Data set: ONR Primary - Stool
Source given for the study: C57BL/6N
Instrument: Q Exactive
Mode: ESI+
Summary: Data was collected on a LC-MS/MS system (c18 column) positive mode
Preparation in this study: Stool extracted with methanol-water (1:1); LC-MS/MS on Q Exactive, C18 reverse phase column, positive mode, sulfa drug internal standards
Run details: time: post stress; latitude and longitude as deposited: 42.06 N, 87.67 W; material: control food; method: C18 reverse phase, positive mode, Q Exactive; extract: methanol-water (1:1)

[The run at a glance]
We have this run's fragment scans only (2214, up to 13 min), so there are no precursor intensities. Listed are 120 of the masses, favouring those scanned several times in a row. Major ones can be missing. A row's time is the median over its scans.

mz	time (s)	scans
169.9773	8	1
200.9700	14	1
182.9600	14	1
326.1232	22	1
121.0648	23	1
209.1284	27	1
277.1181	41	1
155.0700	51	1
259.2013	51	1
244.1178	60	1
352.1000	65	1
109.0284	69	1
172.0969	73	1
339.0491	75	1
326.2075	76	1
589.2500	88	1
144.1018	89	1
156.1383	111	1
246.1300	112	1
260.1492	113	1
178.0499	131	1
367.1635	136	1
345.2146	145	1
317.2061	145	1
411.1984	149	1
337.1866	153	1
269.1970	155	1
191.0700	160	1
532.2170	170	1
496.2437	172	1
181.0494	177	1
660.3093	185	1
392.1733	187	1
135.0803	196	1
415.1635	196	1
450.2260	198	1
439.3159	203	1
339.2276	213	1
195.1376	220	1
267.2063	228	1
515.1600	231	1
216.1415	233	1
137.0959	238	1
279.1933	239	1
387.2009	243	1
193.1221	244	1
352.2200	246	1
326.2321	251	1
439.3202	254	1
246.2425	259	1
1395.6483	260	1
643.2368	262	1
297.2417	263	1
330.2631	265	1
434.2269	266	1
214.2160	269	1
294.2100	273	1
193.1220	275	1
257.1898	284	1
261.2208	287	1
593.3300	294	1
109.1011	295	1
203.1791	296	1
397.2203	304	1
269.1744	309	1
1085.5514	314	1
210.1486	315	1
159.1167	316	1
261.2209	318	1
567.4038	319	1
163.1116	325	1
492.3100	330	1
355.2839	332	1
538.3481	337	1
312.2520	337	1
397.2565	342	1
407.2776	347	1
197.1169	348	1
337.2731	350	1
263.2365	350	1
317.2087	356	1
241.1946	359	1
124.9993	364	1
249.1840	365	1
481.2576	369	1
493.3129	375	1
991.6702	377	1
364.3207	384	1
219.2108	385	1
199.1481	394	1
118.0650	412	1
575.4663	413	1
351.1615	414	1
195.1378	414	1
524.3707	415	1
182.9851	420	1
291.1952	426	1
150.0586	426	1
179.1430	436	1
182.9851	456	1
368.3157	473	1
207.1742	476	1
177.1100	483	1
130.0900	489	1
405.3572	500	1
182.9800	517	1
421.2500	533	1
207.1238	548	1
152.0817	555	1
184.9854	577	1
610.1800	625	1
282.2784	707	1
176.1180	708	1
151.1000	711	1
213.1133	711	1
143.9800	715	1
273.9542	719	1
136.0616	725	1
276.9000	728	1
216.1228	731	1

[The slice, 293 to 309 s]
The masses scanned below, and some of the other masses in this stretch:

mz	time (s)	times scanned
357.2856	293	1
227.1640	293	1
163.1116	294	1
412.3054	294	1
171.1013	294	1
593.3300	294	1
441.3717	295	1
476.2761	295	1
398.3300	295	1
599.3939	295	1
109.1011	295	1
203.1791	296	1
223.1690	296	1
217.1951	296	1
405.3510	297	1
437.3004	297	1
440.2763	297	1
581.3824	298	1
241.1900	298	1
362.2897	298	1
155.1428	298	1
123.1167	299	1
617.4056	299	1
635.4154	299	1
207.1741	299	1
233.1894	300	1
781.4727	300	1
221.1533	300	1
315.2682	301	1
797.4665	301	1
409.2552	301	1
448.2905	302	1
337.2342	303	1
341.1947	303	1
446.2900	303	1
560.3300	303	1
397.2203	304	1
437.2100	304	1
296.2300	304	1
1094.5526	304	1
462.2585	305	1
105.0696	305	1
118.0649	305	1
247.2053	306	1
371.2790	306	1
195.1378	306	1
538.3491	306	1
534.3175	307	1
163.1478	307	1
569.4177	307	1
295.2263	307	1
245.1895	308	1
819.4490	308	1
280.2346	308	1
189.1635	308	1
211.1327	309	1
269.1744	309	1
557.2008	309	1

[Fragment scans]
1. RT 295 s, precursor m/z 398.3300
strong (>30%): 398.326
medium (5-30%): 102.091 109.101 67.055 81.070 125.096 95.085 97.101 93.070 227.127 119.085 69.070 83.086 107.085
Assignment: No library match. Formula: undetermined. By mass alone: 125.096 C8H13O+, 109.101 C8H13+, 102.091 C5H12NO+, 81.070 C6H9+, 67.055 C5H7+.

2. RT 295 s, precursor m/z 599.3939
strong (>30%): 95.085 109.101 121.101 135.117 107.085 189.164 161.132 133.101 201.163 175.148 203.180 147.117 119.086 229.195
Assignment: [M+H]+ of C36H54O7; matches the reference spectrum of CC(=O)OCC1(C)C(OC(C)=O)CCC2(C)CC3CCC4=C(CC(=O)C5C4(C)CCC(OC(C)=O)C5(C)C)CC3(C)CC21. Ambiguous: CC(=O)OCC1(C)C(OC(C)=O)CCC2(C)CC3CCC4C(=CC(=O)C5C(C)(C)C(OC(C)=O)CCC45C)CC3(C)CC21 fits too.

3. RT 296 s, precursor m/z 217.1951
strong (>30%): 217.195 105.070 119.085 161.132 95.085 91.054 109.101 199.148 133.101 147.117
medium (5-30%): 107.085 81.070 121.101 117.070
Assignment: Possibly a dimer of the ion at 109.101. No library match. Formula: undetermined. Losses from the precursor: C4H8 to 161.132. By mass alone: 161.132 C12H17+, 119.085 C9H11+, 105.070 C8H9+, 95.085 C7H11+, 91.054 C7H7+.

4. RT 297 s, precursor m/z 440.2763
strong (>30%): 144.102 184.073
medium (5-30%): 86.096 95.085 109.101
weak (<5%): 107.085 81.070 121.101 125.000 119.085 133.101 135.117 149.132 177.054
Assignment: Tentatively the lipid LPC 12:0 or its isomer PC O-12:0 (C20H42NO7P, [M+H]+). Estimated probability 0.51.

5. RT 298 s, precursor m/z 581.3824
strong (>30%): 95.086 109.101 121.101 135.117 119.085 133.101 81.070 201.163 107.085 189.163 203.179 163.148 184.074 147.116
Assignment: Elutes with scan 2, and the two masses fit one molecule, C36H54O7, as [M+H]+ there and [M+H-H2O]+ here. Going by this scan only: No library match. Tentative formulas, best first: C36H53O6+ 0.74. By mass alone: 135.117 C10H15+, 121.101 C9H13+, 119.085 C9H11+, 109.101 C8H13+, 95.086 C7H11+.

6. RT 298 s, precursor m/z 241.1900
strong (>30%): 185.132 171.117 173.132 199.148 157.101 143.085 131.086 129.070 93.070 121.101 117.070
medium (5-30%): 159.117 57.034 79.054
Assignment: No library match. Formula: undetermined. By mass alone: 121.101 C9H13+, 93.070 C7H9+, 79.054 C6H7+, 57.034 C3H5O+.

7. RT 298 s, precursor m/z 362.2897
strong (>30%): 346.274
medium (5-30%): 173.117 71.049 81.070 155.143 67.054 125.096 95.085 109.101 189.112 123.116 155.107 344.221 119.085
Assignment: Tentative composition C19H40NO5+. Another ion of the same compound would help confirm this. Estimated probability 0.70.

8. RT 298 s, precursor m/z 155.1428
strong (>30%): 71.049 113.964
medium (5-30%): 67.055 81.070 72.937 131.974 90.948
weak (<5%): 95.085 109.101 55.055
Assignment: Likely formula C10H18O ([M+H]+, ion C10H19O+). Estimated probability 0.98.
Structure candidates for C10H18O [M+H]+, most likely first: dec-3-en-2-one, CCCCCCC=CC(C)=O, p=0.20; dec-2-enal, CCCCCCCC=CC=O, p=0.08; Linalool, C=CC(C)(O)CCC=C(C)C, p=0.08; something else, p=0.64

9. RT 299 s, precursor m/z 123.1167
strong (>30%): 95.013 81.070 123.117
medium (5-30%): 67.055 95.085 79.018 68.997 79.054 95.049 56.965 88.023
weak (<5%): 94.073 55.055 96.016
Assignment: Ion formula C9H15+; adduct and structure open. Estimated probability 1.00.

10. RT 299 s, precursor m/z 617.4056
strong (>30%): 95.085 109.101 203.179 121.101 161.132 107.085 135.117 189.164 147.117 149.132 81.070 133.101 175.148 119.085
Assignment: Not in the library, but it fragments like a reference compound (CC(=O)OCC1(C)C(OC(C)=O)CCC2(C)CC3CCC4C(=CC(=O)C5C(C)(C)C(OC(C)=O)CCC45C)CC3(C)CC21) offset by +18.0106 = +H2O. Ion formula C36H57O8+. Reads as water added: a hydrated form, or a less dehydrated ion of the same compound.

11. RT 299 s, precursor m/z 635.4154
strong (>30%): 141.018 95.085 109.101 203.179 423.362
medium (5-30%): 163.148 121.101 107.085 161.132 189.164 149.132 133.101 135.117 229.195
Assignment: Likely formula C36H58O9 ([M+H]+, ion C36H59O9+). Estimated probability 0.89.
Structure candidates for C36H58O9 [M+H]+, most likely first: soyasapogenol B 3-O-beta-glucuronide, CC1(C)CC(O)C2(C)CCC3(C)C(=CCC4C5(C)CCC(OC6OC(C(=O)O)C(O)C(O)C6O)C(C)(CO)C5CCC43C)C2C1, p=0.17; something else, p=0.83

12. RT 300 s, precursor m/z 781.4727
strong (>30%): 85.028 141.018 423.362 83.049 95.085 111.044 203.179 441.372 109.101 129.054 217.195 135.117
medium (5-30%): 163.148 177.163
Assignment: Likely formula C42H68O13 ([M+H]+, ion C42H69O13+). Estimated probability 0.91.

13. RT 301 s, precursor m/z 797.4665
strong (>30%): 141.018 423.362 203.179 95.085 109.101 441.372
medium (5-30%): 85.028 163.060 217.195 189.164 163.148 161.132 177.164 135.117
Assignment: Tentatively Soyasaponin III, CC1(C)CC(O)C2(C)CCC3(C)C(=CCC4C5(C)CCC(OC6OC(C(=O)O)C(O)C(O)C6OC6OC(CO)C(O)C(O)C6O)C(C)(CO)C5CCC43C)C2C1 or a related isomer (C42H68O14, [M+H]+). Estimated probability 0.52.
Structure candidates for C42H68O14 [M+H]+, most likely first: Soyasaponin III, CC1(C)CC(O)C2(C)CCC3(C)C(=CCC4C5(C)CCC(OC6OC(C(=O)O)C(O)C(O)C6OC6OC(CO)C(O)C(O)C6O)C(C)(CO)C5CCC43C)C2C1, p=0.29; something else, p=0.71

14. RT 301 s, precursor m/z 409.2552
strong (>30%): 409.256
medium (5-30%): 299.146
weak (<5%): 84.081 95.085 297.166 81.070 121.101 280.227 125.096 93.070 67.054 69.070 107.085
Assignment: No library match. Formula: undetermined. By mass alone: 121.101 C9H13+, 95.085 C7H11+, 93.070 C7H9+, 84.081 C5H10N+, 81.070 C6H9+.

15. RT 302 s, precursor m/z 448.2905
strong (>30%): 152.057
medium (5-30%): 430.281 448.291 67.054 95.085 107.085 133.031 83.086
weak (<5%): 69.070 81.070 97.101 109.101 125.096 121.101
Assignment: Likely formula C23H37N5O4 ([M+H]+, ion C23H38N5O4+). Estimated probability 0.75.
Structure candidates for C23H37N5O4 [M+H]+, most likely first: O=C(O)CCCCCCCCCCCCCCCCC(=O)Nc1nc2[nH]cnc2c(=O)[nH]1 (in silico), p=0.18; something else, p=0.82

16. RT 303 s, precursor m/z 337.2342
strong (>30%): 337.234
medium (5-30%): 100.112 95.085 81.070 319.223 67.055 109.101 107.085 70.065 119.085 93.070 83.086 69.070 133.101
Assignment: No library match. Formula: undetermined. Losses from the precursor: H2O to 319.223. By mass alone: 109.101 C8H13+, 100.112 C6H14N+, 95.085 C7H11+, 81.070 C6H9+, 67.055 C5H7+.

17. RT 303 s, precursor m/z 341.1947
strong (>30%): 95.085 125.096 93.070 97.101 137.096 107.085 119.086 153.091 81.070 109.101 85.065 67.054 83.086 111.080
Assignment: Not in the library, but it fragments like 1,5,9-trihydroxy-5,7,7-trimethyl-4,5a,6,8,8a,9-hexahydro-1H-azuleno[5,6-c]furan-3-one (CC1(C)CC2C(O)C3=C(CC(C)(O)C2C1)C(=O)OC3O) offset by +58.0419 = +C3H6O. Formula C18H28O6, [M+H]+. The formula is firmer than the structure.

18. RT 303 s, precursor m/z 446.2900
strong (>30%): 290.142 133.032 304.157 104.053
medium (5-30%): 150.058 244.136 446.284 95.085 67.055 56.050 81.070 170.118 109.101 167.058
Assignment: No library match. Formula: undetermined. By mass alone: 170.118 C9H16NO2+, 95.085 C7H11+, 81.070 C6H9+, 67.055 C5H7+, 56.050 C3H6N+.

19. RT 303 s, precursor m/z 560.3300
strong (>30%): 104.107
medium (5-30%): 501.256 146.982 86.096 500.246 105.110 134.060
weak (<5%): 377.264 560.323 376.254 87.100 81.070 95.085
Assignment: Probably LPC 18:1;O, C26H52NO8P, as [M+Na]+. Estimated probability 0.86.

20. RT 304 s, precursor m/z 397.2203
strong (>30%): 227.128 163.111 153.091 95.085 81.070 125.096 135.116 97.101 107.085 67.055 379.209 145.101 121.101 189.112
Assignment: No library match. Formula: undetermined. Losses from the precursor: H2O to 379.209. By mass alone: 135.116 C10H15+, 107.085 C8H11+, 97.101 C7H13+, 95.085 C7H11+, 81.070 C6H9+.

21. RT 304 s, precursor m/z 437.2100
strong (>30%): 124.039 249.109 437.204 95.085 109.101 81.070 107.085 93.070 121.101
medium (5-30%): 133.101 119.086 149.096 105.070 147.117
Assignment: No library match. Formula: undetermined. By mass alone: 124.039 C6H6NO2+, 109.101 C8H13+, 107.085 C8H11+, 95.085 C7H11+, 81.070 C6H9+.

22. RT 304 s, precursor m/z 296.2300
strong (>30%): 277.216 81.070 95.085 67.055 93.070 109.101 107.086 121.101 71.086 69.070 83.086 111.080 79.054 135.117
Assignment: Ion formula C18H31O3+; adduct and structure open. The selected precursor is its M+1 isotope peak. Estimated probability 0.92.

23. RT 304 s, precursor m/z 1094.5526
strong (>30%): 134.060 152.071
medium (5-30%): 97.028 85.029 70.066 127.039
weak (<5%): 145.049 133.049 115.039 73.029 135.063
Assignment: Ion formula C55H84NO21+; adduct and structure open. Estimated probability 0.92. Likely class: Prenol lipids.

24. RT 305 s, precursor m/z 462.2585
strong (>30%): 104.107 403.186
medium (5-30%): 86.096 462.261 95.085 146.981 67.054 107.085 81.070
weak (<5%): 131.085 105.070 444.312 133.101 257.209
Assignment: Probably LPC 12:0, C20H42NO7P, as [M+Na]+. Estimated probability 0.71.

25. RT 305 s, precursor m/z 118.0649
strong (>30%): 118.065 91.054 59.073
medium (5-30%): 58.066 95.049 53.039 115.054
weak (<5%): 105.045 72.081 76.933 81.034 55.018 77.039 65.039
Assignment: Ion formula C8H8N+; adduct and structure open.

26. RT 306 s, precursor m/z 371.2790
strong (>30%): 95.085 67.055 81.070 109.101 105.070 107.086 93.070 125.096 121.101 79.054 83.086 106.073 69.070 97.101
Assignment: Ion formula C21H39O5+; adduct and structure open. Estimated probability 0.99.

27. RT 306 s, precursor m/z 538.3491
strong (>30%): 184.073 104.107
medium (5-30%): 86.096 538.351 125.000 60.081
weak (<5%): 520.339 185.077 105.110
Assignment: Elutes with scan 19, and the two masses fit one molecule, C26H52NO8P, as [M+Na]+ there and [M+H]+ here. Lipid LPC 18:1;O (C26H52NO8P, [M+H]+); chains and positions are not fixed. Estimated probability 0.91.

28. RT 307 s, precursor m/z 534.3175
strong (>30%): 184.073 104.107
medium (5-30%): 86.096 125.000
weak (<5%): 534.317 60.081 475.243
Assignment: Probably PC 18:2, C26H48NO8P, as [M+H]+. Estimated probability 0.88.

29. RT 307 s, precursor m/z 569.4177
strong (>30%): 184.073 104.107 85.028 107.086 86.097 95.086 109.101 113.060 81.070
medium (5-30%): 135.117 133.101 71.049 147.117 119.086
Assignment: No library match. Formula: undetermined. By mass alone: 107.086 C8H11+, 104.107 C5H14NO+, 95.086 C7H11+, 86.097 C5H12N+, 85.028 C4H5O2+.

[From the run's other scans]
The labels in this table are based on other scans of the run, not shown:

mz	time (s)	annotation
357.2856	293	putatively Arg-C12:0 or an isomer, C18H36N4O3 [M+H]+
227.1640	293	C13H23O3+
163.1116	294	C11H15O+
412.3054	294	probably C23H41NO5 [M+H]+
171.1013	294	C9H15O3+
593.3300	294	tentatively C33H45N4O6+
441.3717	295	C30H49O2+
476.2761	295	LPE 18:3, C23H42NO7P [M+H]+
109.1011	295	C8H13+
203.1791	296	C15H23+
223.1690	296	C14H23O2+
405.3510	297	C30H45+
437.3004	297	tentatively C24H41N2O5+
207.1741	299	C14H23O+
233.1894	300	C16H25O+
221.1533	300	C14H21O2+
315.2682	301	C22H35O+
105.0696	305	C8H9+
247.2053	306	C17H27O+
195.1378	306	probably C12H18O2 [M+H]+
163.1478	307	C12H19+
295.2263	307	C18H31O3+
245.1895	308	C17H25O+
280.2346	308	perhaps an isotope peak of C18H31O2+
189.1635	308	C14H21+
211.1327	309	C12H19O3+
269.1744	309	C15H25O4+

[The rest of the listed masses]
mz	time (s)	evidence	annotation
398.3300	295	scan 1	not assigned
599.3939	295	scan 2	putatively CC(=O)OCC1(C)C(OC(C)=O)CCC2(C)CC3CCC4=C(CC(=O)C5C4(C)CCC(OC(C)=O)C5(C)C)CC3(C)CC21 or an isomer, C36H54O7 [M+H]+
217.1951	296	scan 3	not assigned
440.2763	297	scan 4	tentatively LPC 12:0 or its isomer PC O-12:0, C20H42NO7P [M+H]+
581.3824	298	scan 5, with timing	probably [M+H-H2O]+ of the molecule that gives 599.3939 (C36H54O7)
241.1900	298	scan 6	not assigned
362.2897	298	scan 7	tentatively C19H40NO5+
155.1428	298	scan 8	probably C10H18O [M+H]+
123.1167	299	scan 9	C9H15+
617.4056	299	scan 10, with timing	probably [M+H-H2O]+ of the molecule that gives 635.4154 (C36H58O9)
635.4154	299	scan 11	probably C36H58O9 [M+H]+
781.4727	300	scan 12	probably C42H68O13 [M+H]+
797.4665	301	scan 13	tentatively Soyasaponin III or an isomer, C42H68O14 [M+H]+
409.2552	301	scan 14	not assigned
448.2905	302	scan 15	probably C23H37N5O4 [M+H]+
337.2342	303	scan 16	not assigned
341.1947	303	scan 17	probably C18H28O6 [M+H]+
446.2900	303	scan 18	not assigned
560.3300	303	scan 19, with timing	probably [M+Na]+ of the molecule that gives 538.3491 (LPC 18:1;O)
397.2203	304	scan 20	not assigned
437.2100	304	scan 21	not assigned
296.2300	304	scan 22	perhaps an isotope peak of C18H31O3+
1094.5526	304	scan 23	C55H84NO21+
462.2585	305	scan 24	likely LPC 12:0, C20H42NO7P [M+Na]+, often an added standard
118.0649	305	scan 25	probably C8H8N+
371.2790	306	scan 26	C21H39O5+
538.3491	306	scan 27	LPC 18:1;O, C26H52NO8P [M+H]+
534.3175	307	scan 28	likely PC 18:2, C26H48NO8P [M+H]+
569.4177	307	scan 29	not assigned
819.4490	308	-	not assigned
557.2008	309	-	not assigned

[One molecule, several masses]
- At 295 s, 2 masses probably come from one molecule, putatively CC(=O)OCC1(C)C(OC(C)=O)CCC2(C)CC3CCC4=C(CC(=O)C5C4(C)CCC(OC(C)=O)C5(C)C)CC3(C)CC21 or an isomer (C36H54O7): 599.3939 [M+H]+ and 581.3824 [M+H-H2O]+.
- At 299 s, 2 masses probably come from one molecule, C36H58O9: 635.4154 [M+H]+ and 617.4056 [M+H-H2O]+.
- At 306 s, 2 masses probably come from one molecule, LPC 18:1;O (C26H52NO8P): 538.3491 [M+H]+ and 560.3300 [M+Na]+.